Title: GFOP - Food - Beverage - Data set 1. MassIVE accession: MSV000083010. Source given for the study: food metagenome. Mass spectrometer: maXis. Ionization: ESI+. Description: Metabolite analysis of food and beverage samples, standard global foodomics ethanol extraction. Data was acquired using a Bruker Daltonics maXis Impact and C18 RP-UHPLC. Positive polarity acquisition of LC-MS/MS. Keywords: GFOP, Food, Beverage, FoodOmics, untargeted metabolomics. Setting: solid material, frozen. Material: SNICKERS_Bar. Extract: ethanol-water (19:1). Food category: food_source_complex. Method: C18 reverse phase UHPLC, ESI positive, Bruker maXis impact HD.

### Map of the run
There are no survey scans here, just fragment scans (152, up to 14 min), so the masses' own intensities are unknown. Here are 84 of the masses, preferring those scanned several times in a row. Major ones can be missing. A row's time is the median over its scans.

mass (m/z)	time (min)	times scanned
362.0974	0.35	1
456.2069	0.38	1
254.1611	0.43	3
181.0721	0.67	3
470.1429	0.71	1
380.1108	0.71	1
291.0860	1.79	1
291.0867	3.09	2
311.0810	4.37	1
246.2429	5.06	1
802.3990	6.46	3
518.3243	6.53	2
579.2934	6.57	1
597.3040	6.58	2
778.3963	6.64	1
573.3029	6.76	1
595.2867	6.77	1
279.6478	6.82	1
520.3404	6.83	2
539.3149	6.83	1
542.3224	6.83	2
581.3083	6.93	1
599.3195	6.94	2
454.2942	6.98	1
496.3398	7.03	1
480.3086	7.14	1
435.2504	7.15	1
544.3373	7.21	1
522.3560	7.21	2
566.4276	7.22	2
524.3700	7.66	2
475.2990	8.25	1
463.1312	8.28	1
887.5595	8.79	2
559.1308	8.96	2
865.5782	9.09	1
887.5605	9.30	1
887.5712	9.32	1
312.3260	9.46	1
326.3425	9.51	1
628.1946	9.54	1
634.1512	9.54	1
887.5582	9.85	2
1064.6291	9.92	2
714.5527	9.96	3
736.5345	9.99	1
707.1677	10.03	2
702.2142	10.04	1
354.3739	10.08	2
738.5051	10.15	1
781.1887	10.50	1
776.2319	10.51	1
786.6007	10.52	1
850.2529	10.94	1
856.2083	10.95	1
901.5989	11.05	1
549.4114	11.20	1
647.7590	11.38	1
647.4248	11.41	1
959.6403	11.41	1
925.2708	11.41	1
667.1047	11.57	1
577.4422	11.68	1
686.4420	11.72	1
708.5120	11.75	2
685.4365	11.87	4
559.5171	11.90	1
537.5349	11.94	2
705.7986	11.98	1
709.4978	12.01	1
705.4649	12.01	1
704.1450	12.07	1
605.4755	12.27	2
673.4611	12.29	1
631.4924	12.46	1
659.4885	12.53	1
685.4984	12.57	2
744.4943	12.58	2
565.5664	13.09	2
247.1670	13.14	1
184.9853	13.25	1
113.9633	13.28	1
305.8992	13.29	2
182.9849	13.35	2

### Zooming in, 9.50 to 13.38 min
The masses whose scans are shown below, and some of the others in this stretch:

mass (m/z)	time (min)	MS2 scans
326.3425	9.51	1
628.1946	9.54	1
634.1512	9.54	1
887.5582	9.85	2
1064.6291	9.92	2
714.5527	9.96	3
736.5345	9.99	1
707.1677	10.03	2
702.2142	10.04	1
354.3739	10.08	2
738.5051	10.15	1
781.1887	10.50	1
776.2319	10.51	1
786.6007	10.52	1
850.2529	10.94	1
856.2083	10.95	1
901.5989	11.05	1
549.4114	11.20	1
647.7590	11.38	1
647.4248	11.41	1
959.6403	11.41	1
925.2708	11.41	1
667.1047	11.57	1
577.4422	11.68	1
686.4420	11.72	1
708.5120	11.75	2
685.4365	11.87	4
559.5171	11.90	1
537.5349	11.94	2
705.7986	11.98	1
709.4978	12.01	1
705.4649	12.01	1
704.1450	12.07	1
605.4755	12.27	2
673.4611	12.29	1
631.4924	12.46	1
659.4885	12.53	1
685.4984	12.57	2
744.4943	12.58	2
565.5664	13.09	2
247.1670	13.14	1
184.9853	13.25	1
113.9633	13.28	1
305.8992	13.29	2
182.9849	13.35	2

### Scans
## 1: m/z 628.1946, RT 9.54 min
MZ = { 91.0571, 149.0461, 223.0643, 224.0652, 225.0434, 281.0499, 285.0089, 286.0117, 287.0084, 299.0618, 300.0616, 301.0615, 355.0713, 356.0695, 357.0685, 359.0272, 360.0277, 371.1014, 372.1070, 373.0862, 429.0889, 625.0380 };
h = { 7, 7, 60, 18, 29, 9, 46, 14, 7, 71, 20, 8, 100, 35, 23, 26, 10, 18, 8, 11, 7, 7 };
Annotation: Reads as siloxane background ion. Confidence 0.95.

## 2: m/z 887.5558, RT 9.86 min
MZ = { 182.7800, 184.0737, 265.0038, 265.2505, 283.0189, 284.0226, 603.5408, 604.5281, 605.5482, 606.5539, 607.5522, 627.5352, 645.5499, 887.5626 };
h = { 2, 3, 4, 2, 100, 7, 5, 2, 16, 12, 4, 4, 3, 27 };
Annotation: Tentatively the lipid PI 36:2 (C45H83O13P, [M+Na]+). The selected precursor is its M+2 isotope peak. Confidence 0.65.

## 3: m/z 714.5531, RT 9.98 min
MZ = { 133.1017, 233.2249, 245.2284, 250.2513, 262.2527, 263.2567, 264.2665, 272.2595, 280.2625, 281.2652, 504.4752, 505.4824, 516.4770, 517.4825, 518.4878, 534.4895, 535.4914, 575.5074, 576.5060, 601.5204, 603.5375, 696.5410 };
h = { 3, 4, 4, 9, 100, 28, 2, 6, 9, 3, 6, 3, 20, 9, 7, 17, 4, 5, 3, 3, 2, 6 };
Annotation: Tentatively the lipid HexCer 34:2;O3 (C40H75NO9, [M+H]+). Confidence 0.53.
Peaks: 262.2527 C18H32N+; 280.2625 C18H34NO+; 504.4752 C33H62NO2+; 516.4770 C34H62NO2+; 534.4895 C34H64NO3+; 696.5410 C40H74NO8+

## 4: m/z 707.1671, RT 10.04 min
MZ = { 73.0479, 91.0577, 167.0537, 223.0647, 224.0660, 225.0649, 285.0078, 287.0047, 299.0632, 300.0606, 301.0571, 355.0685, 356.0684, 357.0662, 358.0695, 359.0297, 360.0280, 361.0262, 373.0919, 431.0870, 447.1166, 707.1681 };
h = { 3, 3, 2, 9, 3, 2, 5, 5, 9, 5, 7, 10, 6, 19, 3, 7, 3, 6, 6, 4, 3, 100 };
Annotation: Reads as siloxane background ion. A better scan would help confirm this. Confidence 0.93.

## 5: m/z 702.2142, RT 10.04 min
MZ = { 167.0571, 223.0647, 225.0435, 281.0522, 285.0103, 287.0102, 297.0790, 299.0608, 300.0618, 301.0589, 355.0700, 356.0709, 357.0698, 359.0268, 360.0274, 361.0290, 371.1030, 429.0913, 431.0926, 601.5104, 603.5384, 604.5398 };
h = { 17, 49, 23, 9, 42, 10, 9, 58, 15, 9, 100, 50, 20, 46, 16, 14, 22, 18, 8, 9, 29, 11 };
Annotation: Reads as siloxane background ion. Confidence 0.95.

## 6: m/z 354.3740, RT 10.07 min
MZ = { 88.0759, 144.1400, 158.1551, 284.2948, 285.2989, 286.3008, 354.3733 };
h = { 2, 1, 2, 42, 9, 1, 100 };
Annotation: Likely formula C23H47NO ([M+H]+, ion C23H48NO+). Confidence 1.00. Class: Fatty Acyls.
Peaks: 88.0759 C4H10NO+; 284.2948 C18H38NO+; 354.3733 C23H48NO+ (precursor)

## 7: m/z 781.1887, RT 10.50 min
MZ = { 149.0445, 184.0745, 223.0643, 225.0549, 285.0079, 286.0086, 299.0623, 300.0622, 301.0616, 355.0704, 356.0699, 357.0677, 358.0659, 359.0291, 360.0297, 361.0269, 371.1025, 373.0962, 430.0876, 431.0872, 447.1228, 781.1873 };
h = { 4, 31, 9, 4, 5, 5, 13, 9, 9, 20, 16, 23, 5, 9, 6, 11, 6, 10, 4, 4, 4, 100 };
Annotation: Reads as siloxane background ion. A better scan would help confirm this. Confidence 0.93.

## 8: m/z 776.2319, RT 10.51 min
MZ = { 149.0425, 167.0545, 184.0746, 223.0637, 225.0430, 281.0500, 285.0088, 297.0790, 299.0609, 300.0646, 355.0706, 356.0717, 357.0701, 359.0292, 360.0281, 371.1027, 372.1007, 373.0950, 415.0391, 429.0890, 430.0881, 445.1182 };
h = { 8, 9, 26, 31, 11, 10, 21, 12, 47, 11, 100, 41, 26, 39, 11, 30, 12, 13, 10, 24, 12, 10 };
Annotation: Reads as siloxane background ion. Confidence 0.95.

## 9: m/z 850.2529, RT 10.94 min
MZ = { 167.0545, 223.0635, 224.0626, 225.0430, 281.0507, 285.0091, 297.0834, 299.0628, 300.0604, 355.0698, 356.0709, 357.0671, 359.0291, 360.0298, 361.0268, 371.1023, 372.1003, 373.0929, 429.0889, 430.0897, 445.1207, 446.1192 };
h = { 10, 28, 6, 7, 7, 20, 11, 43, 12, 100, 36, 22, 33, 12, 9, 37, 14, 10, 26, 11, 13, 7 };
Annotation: Reads as siloxane background ion. Confidence 0.95.

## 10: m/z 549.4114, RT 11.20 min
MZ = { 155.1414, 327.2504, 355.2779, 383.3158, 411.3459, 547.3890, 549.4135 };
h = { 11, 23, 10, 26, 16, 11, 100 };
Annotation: Likely formula C31H58O6 ([M+Na]+, ion C31H58NaO6+). Confidence 0.89. Class: Glycerolipids. A better scan would help confirm this.
Peaks: 327.2504 C17H36NaO4+; 383.3158 C23H43O4+; 549.4135 C31H58NaO6+ (precursor)

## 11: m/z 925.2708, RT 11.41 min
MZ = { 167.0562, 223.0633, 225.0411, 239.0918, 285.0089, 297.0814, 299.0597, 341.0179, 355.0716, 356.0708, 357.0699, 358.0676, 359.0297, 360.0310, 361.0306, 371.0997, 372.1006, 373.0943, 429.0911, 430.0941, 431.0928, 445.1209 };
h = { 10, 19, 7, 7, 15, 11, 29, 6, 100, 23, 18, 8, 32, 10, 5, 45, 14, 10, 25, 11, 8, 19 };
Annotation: Reads as siloxane background ion. Confidence 0.95.

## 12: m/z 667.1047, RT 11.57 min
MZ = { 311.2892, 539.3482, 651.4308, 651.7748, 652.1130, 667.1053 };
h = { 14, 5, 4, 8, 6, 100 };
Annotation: Reads as inorganic or metal-containing ion. A better scan would help confirm this. Confidence 0.74.

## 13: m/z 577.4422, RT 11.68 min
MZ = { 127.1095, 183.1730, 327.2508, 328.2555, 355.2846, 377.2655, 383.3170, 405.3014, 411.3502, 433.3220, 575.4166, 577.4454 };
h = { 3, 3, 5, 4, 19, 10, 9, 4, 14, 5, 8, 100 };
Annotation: Best ion formula, uncertain: C33H62NaO6+. A better scan would help confirm this.

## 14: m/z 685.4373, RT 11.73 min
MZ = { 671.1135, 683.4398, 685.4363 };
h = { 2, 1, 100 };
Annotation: Best ion formula, uncertain: C42H63NaO4P+. Another ion of the same compound would help confirm this.

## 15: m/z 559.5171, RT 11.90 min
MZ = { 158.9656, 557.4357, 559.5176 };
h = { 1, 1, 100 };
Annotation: Composition C34H68N2NaO2+; not identified further. Another ion of the same compound would help confirm this.

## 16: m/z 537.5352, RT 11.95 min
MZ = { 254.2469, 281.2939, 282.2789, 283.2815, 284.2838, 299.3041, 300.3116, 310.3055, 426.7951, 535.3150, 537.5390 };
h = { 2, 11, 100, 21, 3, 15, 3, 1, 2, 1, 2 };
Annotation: [M+H]+ of C34H68N2O2; a weak lead is N-[2-(hexadecanoylamino)ethyl]hexadecanamide, CCCCCCCCCCCCCCCC(=O)NCCNC(=O)CCCCCCCCCCCCCCC or something close to it. Confidence 0.68.
Peaks: 281.2939 C18H37N2+; 282.2789 C18H36NO+; 299.3041 C18H39N2O+; 537.5390 C34H69N2O2+ (precursor)

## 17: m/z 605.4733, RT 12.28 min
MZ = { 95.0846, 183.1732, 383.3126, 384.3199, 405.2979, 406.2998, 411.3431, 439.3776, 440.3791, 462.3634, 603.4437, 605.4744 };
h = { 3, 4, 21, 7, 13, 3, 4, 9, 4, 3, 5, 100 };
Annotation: Likely formula C35H66O6 ([M+Na]+, ion C35H66NaO6+). Confidence 0.86. Class: Glycerolipids. A better scan would help confirm this.
Peaks: 95.0846 C7H11+; 183.1732 C12H23O+; 383.3126 C21H44NaO4+; 405.2979 C23H42NaO4+; 411.3431 C23H48NaO4+; 439.3776 C27H51O4+; 605.4744 C35H66NaO6+ (precursor)

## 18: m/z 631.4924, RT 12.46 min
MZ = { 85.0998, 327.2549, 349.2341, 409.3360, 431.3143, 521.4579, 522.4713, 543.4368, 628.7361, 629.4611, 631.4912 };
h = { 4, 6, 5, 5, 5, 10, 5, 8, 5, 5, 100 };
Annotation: Best ion formula, uncertain: C37H68NaO6+. A better scan would help confirm this.

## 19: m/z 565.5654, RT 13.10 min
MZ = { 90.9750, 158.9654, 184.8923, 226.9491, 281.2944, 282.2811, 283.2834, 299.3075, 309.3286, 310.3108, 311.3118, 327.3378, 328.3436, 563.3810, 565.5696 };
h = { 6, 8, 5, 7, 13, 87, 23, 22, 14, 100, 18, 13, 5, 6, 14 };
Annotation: Best ion formula, uncertain: C36H73N2O2+. A better scan would help confirm this.

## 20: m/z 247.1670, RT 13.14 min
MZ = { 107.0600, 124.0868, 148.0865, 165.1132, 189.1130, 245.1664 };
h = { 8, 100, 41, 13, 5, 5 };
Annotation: Best ion formula, uncertain: C12H19N6+. Confidence 0.74.
Peaks: 107.0600 C6H7N2+; 124.0868 C6H10N3+; 148.0865 C8H10N3+; 165.1132 C8H13N4+; 189.1130 C10H13N4+

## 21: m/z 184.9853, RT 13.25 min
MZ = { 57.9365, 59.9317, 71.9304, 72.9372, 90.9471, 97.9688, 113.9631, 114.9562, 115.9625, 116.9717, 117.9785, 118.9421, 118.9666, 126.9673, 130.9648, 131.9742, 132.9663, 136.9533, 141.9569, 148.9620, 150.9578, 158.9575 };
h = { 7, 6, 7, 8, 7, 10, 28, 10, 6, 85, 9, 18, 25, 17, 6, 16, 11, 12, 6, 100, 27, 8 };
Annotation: Reads as inorganic or metal-containing ion. Confidence 0.80.

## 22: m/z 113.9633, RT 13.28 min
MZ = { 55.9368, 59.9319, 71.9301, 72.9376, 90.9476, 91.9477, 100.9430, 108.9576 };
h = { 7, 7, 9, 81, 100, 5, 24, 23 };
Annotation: Reads as inorganic or metal-containing ion. Confidence 0.80.

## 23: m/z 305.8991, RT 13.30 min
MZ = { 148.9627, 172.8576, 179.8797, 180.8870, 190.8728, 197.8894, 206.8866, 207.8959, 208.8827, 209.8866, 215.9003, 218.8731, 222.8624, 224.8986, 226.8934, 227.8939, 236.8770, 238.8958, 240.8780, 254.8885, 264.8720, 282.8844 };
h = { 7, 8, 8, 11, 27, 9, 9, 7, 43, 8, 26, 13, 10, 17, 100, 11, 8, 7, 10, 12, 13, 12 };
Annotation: Reads as inorganic or metal-containing ion. Confidence 0.80.

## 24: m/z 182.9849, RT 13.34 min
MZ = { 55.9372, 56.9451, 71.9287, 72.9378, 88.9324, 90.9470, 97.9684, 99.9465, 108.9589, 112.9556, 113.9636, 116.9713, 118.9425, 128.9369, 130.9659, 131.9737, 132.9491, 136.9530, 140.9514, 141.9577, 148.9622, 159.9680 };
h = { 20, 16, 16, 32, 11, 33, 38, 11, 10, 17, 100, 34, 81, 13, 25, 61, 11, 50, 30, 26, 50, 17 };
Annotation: Reads as inorganic or metal-containing ion. Confidence 0.80.

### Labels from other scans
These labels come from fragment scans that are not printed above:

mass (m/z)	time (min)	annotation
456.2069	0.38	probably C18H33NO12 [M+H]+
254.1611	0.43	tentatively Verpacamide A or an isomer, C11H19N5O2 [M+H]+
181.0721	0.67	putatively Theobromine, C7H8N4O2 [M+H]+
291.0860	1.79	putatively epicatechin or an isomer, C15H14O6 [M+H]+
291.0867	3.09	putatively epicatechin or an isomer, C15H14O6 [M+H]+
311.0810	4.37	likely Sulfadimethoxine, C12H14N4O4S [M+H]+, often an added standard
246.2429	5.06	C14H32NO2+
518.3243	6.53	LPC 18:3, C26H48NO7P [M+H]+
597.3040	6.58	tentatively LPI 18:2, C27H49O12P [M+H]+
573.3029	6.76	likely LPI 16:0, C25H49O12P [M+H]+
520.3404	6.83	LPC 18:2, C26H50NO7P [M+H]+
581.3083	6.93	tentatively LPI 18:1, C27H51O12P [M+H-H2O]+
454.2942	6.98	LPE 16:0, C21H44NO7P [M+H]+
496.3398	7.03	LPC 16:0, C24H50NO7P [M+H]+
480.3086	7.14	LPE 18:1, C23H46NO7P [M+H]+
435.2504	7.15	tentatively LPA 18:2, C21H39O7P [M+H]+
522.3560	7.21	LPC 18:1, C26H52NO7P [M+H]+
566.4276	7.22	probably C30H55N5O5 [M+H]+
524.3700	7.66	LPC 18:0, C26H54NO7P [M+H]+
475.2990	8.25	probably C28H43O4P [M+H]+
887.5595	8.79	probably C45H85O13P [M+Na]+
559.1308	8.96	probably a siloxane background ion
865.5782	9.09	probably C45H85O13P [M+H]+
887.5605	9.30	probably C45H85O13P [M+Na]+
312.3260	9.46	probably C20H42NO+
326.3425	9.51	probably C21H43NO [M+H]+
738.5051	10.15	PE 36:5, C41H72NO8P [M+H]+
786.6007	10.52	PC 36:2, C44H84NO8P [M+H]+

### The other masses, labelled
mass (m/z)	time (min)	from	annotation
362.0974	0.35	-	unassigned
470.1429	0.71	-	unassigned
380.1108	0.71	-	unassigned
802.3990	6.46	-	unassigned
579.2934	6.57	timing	probably [M+H-H2O]+ of the molecule that gives 597.3040 (tentatively LPI 18:2)
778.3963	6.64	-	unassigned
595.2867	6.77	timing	probably [M+Na]+ of the molecule that gives 573.3029 (likely LPI 16:0)
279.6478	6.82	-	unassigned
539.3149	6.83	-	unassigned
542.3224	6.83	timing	probably [M+Na]+ of the molecule that gives 520.3404 (LPC 18:2)
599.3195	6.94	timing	probably [M+H]+ of the molecule that gives 581.3083 (tentatively LPI 18:1)
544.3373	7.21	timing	probably [M+Na]+ of the molecule that gives 522.3560 (LPC 18:1)
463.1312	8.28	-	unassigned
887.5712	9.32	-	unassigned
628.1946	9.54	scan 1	probably a siloxane background ion
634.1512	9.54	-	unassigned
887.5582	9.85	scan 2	perhaps an isotope peak of C45H83NaO13P+
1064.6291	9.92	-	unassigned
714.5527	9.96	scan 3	tentatively HexCer 34:2;O3, C40H75NO9 [M+H]+
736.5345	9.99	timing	probably [M+Na]+ of the molecule that gives 714.5527 (tentatively HexCer 34:2;O3)
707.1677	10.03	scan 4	probably a siloxane background ion
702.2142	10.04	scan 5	probably a siloxane background ion
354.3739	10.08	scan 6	probably C23H47NO [M+H]+
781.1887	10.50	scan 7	probably a siloxane background ion
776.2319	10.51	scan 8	probably a siloxane background ion
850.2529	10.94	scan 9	probably a siloxane background ion
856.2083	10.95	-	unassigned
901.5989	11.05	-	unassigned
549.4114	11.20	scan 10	probably C31H58O6 [M+Na]+
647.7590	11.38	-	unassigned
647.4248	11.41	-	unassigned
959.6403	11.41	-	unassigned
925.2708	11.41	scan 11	probably a siloxane background ion
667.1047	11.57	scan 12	probably an inorganic or metal-containing ion
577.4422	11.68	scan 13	tentatively C33H62NaO6+
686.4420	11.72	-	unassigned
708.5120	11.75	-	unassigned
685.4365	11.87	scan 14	tentatively C42H63NaO4P+
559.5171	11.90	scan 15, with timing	probably [M+Na]+ of the molecule that gives 537.5349 (tentatively N-[2-(hexadecanoylamino)ethyl]hexadecanamide or an isomer), usually a lab contaminant
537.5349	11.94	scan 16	tentatively N-[2-(hexadecanoylamino)ethyl]hexadecanamide or an isomer, C34H68N2O2 [M+H]+, usually a lab contaminant
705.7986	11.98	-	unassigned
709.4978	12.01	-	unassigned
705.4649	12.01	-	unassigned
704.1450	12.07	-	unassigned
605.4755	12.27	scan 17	probably C35H66O6 [M+Na]+
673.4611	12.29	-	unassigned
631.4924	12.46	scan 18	tentatively C37H68NaO6+
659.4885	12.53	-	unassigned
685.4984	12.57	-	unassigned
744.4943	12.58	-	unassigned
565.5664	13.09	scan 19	tentatively C36H73N2O2+
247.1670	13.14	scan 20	tentatively C12H19N6+
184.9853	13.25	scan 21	probably an inorganic or metal-containing ion
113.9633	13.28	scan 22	probably an inorganic or metal-containing ion
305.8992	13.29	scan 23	probably an inorganic or metal-containing ion
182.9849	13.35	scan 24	probably an inorganic or metal-containing ion

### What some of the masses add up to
- At 6.58 min, 2 masses probably come from one molecule, tentatively LPI 18:2 (C27H49O12P): 597.3040 [M+H]+ and 579.2934 [M+H-H2O]+.
- At 6.76 min, 2 masses probably come from one molecule, likely LPI 16:0 (C25H49O12P): 573.3029 [M+H]+ and 595.2867 [M+Na]+.
- At 6.83 min, 2 masses probably come from one molecule, LPC 18:2 (C26H50NO7P): 520.3404 [M+H]+ and 542.3224 [M+Na]+.
- At 6.93 min, 2 masses probably come from one molecule, tentatively LPI 18:1 (C27H51O12P): 581.3083 [M+H-H2O]+ and 599.3195 [M+H]+.
- At 7.21 min, 2 masses probably come from one molecule, LPC 18:1 (C26H52NO7P): 522.3560 [M+H]+ and 544.3373 [M+Na]+.
- At 9.96 min, 2 masses probably come from one molecule, tentatively HexCer 34:2;O3 (C40H75NO9): 714.5527 [M+H]+ and 736.5345 [M+Na]+.
- At 11.94 min, 2 masses probably come from one molecule, tentatively N-[2-(hexadecanoylamino)ethyl]hexadecanamide or an isomer (C34H68N2O2), usually a lab contaminant: 537.5349 [M+H]+ and 559.5171 [M+Na]+.